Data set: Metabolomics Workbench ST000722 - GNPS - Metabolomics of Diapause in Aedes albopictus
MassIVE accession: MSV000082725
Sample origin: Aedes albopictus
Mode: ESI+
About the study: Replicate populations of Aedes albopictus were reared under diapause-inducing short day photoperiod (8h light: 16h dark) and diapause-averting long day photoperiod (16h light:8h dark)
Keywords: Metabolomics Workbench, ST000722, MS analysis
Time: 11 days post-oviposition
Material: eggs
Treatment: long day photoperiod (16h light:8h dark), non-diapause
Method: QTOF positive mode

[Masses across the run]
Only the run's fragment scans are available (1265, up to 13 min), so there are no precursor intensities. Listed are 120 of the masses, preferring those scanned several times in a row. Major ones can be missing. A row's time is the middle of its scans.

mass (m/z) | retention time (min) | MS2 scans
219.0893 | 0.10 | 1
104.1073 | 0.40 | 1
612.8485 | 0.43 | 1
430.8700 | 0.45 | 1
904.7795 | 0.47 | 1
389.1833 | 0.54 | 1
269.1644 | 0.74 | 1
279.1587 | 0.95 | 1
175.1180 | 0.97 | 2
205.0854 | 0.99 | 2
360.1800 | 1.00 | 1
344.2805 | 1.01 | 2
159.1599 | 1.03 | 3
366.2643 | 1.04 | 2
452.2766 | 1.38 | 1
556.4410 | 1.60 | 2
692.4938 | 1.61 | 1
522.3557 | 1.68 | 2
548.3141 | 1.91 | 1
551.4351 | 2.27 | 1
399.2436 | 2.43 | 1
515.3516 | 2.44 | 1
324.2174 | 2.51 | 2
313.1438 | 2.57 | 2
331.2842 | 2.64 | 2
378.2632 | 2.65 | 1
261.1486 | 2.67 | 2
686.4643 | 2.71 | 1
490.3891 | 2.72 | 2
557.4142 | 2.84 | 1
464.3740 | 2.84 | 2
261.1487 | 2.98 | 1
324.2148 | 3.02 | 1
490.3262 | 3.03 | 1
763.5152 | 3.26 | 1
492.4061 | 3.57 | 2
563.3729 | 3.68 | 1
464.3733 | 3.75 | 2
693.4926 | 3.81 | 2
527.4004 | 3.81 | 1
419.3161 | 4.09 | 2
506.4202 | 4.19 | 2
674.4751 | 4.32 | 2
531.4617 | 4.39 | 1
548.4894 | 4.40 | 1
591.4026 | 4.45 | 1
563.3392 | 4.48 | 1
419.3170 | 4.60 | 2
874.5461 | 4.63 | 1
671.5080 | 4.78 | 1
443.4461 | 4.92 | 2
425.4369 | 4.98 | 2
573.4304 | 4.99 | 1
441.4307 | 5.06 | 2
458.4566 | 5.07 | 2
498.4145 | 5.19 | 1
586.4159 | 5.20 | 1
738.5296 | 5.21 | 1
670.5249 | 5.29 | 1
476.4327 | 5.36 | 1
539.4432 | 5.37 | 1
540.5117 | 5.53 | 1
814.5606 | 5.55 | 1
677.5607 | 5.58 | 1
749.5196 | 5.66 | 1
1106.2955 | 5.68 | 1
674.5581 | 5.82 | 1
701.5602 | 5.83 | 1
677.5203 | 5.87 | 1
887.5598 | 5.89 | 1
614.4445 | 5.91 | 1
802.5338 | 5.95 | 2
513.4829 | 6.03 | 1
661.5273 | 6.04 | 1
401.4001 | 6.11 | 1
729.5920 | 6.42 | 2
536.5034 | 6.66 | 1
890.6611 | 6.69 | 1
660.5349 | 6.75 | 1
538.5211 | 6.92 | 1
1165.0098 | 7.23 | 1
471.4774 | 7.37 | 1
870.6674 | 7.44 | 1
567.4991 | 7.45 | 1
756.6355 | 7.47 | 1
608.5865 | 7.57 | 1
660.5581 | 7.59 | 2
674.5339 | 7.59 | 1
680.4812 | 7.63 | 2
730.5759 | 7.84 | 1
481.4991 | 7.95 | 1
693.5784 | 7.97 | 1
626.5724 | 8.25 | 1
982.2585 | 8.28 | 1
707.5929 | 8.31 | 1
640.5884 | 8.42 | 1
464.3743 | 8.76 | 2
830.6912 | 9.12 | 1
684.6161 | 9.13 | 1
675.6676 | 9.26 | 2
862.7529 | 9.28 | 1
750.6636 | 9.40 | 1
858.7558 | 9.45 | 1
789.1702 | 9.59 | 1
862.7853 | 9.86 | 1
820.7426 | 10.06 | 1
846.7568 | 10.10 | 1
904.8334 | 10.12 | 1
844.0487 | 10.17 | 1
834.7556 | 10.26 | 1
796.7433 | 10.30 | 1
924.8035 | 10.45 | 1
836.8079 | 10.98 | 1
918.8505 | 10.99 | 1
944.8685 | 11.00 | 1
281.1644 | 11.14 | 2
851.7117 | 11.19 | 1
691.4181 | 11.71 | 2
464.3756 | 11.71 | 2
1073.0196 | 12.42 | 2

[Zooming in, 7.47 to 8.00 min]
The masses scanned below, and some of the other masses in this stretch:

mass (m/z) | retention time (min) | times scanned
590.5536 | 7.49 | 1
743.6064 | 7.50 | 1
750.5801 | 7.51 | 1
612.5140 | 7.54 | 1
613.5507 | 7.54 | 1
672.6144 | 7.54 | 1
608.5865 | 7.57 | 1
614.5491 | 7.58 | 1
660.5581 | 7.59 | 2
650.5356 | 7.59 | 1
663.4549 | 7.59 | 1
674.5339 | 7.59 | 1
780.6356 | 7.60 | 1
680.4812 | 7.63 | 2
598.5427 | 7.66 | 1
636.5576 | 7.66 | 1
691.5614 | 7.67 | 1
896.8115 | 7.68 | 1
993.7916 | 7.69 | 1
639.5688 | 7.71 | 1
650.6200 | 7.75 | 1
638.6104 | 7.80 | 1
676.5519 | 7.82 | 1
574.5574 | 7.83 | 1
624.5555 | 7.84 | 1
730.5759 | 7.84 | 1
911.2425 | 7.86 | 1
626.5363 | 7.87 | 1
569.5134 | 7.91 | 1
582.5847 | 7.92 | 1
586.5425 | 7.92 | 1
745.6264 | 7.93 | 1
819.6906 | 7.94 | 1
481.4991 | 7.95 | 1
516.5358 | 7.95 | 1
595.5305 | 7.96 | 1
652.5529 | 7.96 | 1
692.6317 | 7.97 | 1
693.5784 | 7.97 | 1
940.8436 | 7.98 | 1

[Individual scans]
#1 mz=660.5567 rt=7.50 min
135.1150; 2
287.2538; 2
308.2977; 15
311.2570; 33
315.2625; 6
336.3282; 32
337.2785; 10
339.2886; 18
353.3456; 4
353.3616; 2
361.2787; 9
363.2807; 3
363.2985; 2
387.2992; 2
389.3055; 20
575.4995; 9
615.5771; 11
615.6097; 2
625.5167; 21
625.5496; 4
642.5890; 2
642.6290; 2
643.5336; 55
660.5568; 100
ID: Composition C41H74NO5+; not identified further. Class: Glycerolipids.
Assigned peaks:
- m/z 311.2570 C19H35O3+
- m/z 336.3282 C22H42NO+
- m/z 337.2785 C24H35N+•
- m/z 339.2886 C21H39O3+
- m/z 361.2787 C26H35N+•
- m/z 389.3055 C25H41O3+
- m/z 575.4995 C37H67O4+ (loss of C4H7NO)
- m/z 625.5167 C41H69O4+ (loss of H2O + NH3)
- m/z 643.5336 C41H71O5+ (loss of NH3)
- m/z 660.5568 C41H74NO5+ (precursor)

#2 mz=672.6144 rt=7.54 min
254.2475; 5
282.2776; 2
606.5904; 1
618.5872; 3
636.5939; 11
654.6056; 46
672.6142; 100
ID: Best formula C40H81NO6 as [M+H]+; not identified further.
Assigned peaks:
- m/z 254.2475 C16H32NO+
- m/z 282.2776 C18H36NO+
- m/z 636.5939 C40H78NO4+ (loss of 2 H2O)
- m/z 654.6056 C40H80NO5+ (loss of H2O)
- m/z 672.6142 C40H82NO6+ (precursor)

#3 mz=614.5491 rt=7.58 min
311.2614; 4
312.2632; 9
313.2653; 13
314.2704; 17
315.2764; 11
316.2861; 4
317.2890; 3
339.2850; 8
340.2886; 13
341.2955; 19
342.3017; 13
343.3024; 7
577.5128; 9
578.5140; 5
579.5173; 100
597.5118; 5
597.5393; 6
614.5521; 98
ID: Composition C38H73NNaO3+; not identified further. This ion alone may not settle the call.

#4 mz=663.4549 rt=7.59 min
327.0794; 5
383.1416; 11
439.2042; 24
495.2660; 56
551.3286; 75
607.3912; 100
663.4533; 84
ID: C42H63O4P, seen as [M+H]+. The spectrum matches Tris(2,4-di-tert-butylphenyl)phosphate, c1(C(C)(C)C)cc(C(C)(C)C)ccc1OP(=O)(Oc1ccc(C(C)(C)C)cc1C(C)(C)C)Oc1ccc(C(C)(C)C)cc1C(C)(C)C (MSI level 2). Compound class: Organic phosphoric acids and derivatives.
Assigned peaks:
- m/z 383.1416 C22H24O4P+
- m/z 439.2042 C26H32O4P+
- m/z 495.2660 C30H40O4P+
- m/z 551.3286 C34H48O4P+
- m/z 607.3912 C38H56O4P+ (loss of C4H8)
- m/z 663.4533 C42H64O4P+ (precursor)

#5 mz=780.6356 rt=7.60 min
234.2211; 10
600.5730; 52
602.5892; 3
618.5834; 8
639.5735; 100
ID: Ion C46H86NO8+, likely [M+H]+ of C46H85NO8; structure open.
Assigned peaks:
- m/z 234.2211 C16H28N+
- m/z 600.5730 C40H74NO2+
- m/z 618.5834 C40H76NO3+
- m/z 639.5735 C43H75O3+

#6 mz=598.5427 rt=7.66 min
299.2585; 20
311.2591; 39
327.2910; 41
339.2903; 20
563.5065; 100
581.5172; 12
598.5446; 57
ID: Composition C36H72NO5+; not identified further. Class: Glycerolipids.
Assigned peaks:
- m/z 299.2585 C18H35O3+
- m/z 311.2591 C19H35O3+
- m/z 339.2903 C21H39O3+
- m/z 563.5065 C36H67O4+ (loss of H2O + NH3)
- m/z 581.5172 C36H69O5+ (loss of NH3)
- m/z 598.5446 C36H72NO5+ (precursor)

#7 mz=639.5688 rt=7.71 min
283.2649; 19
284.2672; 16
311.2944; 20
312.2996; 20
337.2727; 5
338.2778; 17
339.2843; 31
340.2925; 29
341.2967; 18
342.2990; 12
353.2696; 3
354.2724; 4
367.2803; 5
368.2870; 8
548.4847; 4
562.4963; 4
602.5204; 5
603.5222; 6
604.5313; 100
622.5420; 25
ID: Composition C38H75N2O5+; not identified further. This ion alone may not settle the call.
Assigned peaks:
- m/z 283.2649 C18H35O2+
- m/z 311.2944 C20H39O2+
- m/z 337.2727 C21H37O3+
- m/z 341.2967 C23H37N2+
- m/z 342.2990 C20H40NO3+
- m/z 604.5313 C38H70NO4+ (loss of H2O + NH3)
- m/z 622.5420 C38H72NO5+ (loss of NH3)

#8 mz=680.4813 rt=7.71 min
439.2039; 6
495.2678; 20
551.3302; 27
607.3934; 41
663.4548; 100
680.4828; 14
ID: Appears at about the same time as scan 4, and the two masses fit one molecule, C42H63O4P, as [M+H]+ there and [M+NH4]+ here. [M+NH4]+ of C42H63O4P, probably Tris(2,4-di-tert-butylphenyl)phosphate, CC(C)(C)c1ccc(OP(=O)(Oc2ccc(C(C)(C)C)cc2C(C)(C)C)Oc2ccc(C(C)(C)C)cc2C(C)(C)C)c(C(C)(C)C)c1. Class: Organic phosphoric acids and derivatives.
Structure candidates for C42H63O4P [M+NH4]+, most likely first:
- Tris(2,4-di-tert-butylphenyl)phosphate, CC(C)(C)c1ccc(OP(=O)(Oc2ccc(C(C)(C)C)cc2C(C)(C)C)Oc2ccc(C(C)(C)C)cc2C(C)(C)C)c(C(C)(C)C)c1 0.73
- tris(3,5-ditert-butylphenyl) phosphate, CC(C)(C)c1cc(OP(=O)(Oc2cc(C(C)(C)C)cc(C(C)(C)C)c2)Oc2cc(C(C)(C)C)cc(C(C)(C)C)c2)cc(C(C)(C)C)c1 0.04
- other 0.23
Assigned peaks:
- m/z 439.2039 C26H32O4P+
- m/z 495.2678 C30H40O4P+
- m/z 551.3302 C34H48O4P+
- m/z 607.3934 C38H56O4P+ (loss of C4H11N)
- m/z 663.4548 C42H64O4P+ (loss of NH3)
- m/z 680.4828 C42H67NO4P+ (precursor)

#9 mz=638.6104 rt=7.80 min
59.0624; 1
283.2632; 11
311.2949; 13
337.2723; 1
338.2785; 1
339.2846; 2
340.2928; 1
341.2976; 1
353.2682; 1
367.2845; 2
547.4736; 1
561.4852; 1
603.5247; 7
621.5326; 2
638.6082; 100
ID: Tentative composition C40H80NO4+.
Assigned peaks:
- m/z 283.2632 C18H35O2+
- m/z 311.2949 C20H39O2+
- m/z 337.2723 C21H37O3+
- m/z 638.6082 C40H80NO4+ (precursor)

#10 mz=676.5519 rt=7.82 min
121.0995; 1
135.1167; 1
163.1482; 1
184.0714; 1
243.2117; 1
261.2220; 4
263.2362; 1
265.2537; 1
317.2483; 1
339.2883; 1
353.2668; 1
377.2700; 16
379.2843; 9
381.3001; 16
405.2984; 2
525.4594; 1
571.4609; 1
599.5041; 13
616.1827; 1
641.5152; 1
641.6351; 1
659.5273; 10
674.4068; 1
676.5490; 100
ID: Tentative composition C41H74NO6+.
Assigned peaks:
- m/z 243.2117 C18H27+
- m/z 261.2220 C18H29O+
- m/z 265.2537 C18H33O+
- m/z 353.2668 C21H37O4+
- m/z 377.2700 C23H37O4+
- m/z 379.2843 C23H39O4+
- m/z 381.3001 C23H41O4+
- m/z 405.2984 C25H41O4+
- m/z 599.5041 C39H67O4+ (loss of C2H7NO2)
- m/z 641.5152 C41H69O5+ (loss of H2O + NH3)
- m/z 659.5273 C41H71O6+ (loss of NH3)
- m/z 676.5490 C41H74NO6+ (precursor)

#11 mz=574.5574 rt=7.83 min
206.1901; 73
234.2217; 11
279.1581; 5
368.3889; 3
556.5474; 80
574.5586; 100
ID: Composition C38H72NO2+; not identified further.
Assigned peaks:
- m/z 206.1901 C14H24N+
- m/z 234.2217 C16H28N+
- m/z 556.5474 C38H70NO+ (loss of H2O)
- m/z 574.5586 C38H72NO2+ (precursor)

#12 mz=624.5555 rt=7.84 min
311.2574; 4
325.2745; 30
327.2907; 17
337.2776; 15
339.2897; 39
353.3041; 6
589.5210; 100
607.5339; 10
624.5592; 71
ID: DG 35:2, C38H70O5, [M+NH4]+; diacylglycerol by its class-specific fragments. Sum composition; the individual chains are not resolved.
Assigned peaks:
- m/z 311.2574 C19H35O3+
- m/z 325.2745 C20H37O3+
- m/z 327.2907 C20H39O3+
- m/z 337.2776 C24H35N+•
- m/z 339.2897 C21H39O3+
- m/z 353.3041 C22H41O3+
- m/z 589.5210 C38H69O4+ (loss of H2O + NH3)
- m/z 624.5592 C38H74NO5+ (precursor)

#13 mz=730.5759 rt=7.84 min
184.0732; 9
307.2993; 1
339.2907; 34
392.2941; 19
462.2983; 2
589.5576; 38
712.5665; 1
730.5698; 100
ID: Composition C41H81NO7P+; not identified further. Class: Glycerophospholipids.
Assigned peaks:
- m/z 184.0732 C5H15NO4P+
- m/z 339.2907 C21H39O3+
- m/z 462.2983 C23H45NO6P+
- m/z 589.5576 C39H73O3+
- m/z 730.5698 C41H81NO7P+ (precursor)

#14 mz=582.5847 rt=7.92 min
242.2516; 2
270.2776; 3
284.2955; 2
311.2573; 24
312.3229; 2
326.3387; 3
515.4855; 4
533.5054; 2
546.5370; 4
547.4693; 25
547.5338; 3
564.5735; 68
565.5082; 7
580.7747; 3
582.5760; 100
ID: A weak lead: Cer 37:0;O2, C37H75NO3, [M+H]+.
Assigned peaks:
- m/z 311.2573 C19H35O3+
- m/z 564.5735 C37H74NO2+ (loss of H2O)
- m/z 582.5760 C37H76NO3+ (precursor)

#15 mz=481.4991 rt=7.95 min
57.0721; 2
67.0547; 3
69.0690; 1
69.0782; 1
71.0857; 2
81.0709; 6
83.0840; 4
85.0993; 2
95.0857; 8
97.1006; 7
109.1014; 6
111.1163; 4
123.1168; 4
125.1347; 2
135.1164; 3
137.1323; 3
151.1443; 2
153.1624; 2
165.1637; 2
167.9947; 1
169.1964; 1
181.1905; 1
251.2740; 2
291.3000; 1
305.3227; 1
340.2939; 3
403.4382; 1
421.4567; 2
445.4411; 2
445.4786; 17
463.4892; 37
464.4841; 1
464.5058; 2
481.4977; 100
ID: Composition C32H65O2+; not identified further. Class: Fatty Acyls.
Assigned peaks:
- m/z 67.0547 C5H7+
- m/z 71.0857 C5H11+
- m/z 81.0709 C6H9+
- m/z 95.0857 C7H11+
- m/z 97.1006 C7H13+
- m/z 109.1014 C8H13+
- m/z 111.1163 C8H15+
- m/z 123.1168 C9H15+
- m/z 135.1164 C10H15+
- m/z 137.1323 C10H17+
- m/z 153.1624 C11H21+
- m/z 165.1637 C12H21+
- m/z 251.2740 C18H35+
- m/z 445.4786 C32H61+ (loss of 2 H2O)
- m/z 463.4892 C32H63O+ (loss of H2O)
- m/z 481.4977 C32H65O2+ (precursor)

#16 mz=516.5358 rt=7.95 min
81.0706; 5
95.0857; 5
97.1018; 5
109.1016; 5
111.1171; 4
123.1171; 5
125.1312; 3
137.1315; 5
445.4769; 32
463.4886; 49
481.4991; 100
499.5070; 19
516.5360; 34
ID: Ion C32H70NO3+, likely [M+NH4]+ of C32H66O3; structure open.
Assigned peaks:
- m/z 81.0706 C6H9+
- m/z 95.0857 C7H11+
- m/z 97.1018 C7H13+
- m/z 109.1016 C8H13+
- m/z 123.1171 C9H15+
- m/z 137.1315 C10H17+
- m/z 445.4769 C32H61+
- m/z 463.4886 C32H63O+ (loss of 2 H2O + NH3)
- m/z 481.4991 C32H65O2+ (loss of H2O + NH3)
- m/z 499.5070 C32H67O3+ (loss of NH3)
- m/z 516.5360 C32H70NO3+ (precursor)

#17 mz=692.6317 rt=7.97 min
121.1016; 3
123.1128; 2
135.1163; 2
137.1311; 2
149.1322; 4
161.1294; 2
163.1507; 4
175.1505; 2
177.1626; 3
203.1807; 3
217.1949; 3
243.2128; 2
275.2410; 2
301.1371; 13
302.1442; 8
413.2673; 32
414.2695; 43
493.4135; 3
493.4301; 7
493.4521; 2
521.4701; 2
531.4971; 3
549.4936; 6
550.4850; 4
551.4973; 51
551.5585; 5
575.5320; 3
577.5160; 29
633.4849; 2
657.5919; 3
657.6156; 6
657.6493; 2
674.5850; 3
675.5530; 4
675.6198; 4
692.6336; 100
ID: Small ions: 149.1322 C11H17+, 121.1016 C9H13+.

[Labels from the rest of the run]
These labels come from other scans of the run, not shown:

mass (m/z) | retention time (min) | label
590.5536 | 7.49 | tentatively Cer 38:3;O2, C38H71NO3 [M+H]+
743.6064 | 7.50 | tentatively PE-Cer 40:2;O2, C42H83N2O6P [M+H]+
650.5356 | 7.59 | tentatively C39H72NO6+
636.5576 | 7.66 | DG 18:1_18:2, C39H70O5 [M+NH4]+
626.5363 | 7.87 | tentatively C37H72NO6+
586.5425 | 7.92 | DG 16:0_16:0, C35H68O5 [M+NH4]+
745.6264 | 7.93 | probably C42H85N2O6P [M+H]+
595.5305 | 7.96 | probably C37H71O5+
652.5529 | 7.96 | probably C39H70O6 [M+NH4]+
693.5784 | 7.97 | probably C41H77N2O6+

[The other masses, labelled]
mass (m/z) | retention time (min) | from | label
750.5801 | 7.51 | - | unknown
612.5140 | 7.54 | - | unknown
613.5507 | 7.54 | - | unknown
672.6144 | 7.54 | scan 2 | probably C40H81NO6 [M+H]+
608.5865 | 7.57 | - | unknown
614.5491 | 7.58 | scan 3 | probably C38H73NNaO3+
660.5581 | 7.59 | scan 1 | C41H74NO5+
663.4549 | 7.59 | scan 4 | putatively Tris(2,4-di-tert-butylphenyl)phosphate, C42H63O4P [M+H]+, usually a lab contaminant
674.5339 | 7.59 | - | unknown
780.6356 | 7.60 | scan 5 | probably C46H85NO8 [M+H]+
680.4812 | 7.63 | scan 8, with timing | probably [M+NH4]+ of the molecule that gives 663.4549 (putatively Tris(2,4-di-tert-butylphenyl)phosphate), usually a lab contaminant
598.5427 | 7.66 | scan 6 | C36H72NO5+
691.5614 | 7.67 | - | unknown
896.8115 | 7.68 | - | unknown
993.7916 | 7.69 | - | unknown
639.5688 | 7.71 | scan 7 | probably C38H75N2O5+
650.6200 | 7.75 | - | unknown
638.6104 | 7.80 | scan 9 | tentatively C40H80NO4+
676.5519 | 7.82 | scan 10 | tentatively C41H74NO6+
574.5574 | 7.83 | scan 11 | C38H72NO2+
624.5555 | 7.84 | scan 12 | DG 35:2, C38H70O5 [M+NH4]+
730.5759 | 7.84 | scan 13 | C41H81NO7P+
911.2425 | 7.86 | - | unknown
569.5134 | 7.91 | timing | probably [M+H]+ of the molecule that gives 586.5425 (DG 16:0_16:0)
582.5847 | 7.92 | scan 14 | tentatively Cer 37:0;O2, C37H75NO3 [M+H]+
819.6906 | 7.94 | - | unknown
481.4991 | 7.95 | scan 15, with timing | probably [M+H-H2O]+ of the molecule that gives 516.5358 (C32H66O3)
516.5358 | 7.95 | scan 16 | probably C32H66O3 [M+NH4]+
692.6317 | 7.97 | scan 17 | unknown
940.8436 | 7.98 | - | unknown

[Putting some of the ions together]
- At 7.59 min, 2 masses probably come from one molecule, putatively Tris(2,4-di-tert-butylphenyl)phosphate (C42H63O4P), usually a lab contaminant: 663.4549 [M+H]+ and 680.4812 [M+NH4]+.
- At 7.92 min, 2 masses probably come from one molecule, DG 16:0_16:0 (C35H68O5): 586.5425 [M+NH4]+ and 569.5134 [M+H]+.
- At 7.95 min, 2 masses probably come from one molecule, C32H66O3: 516.5358 [M+NH4]+ and 481.4991 [M+H-H2O]+.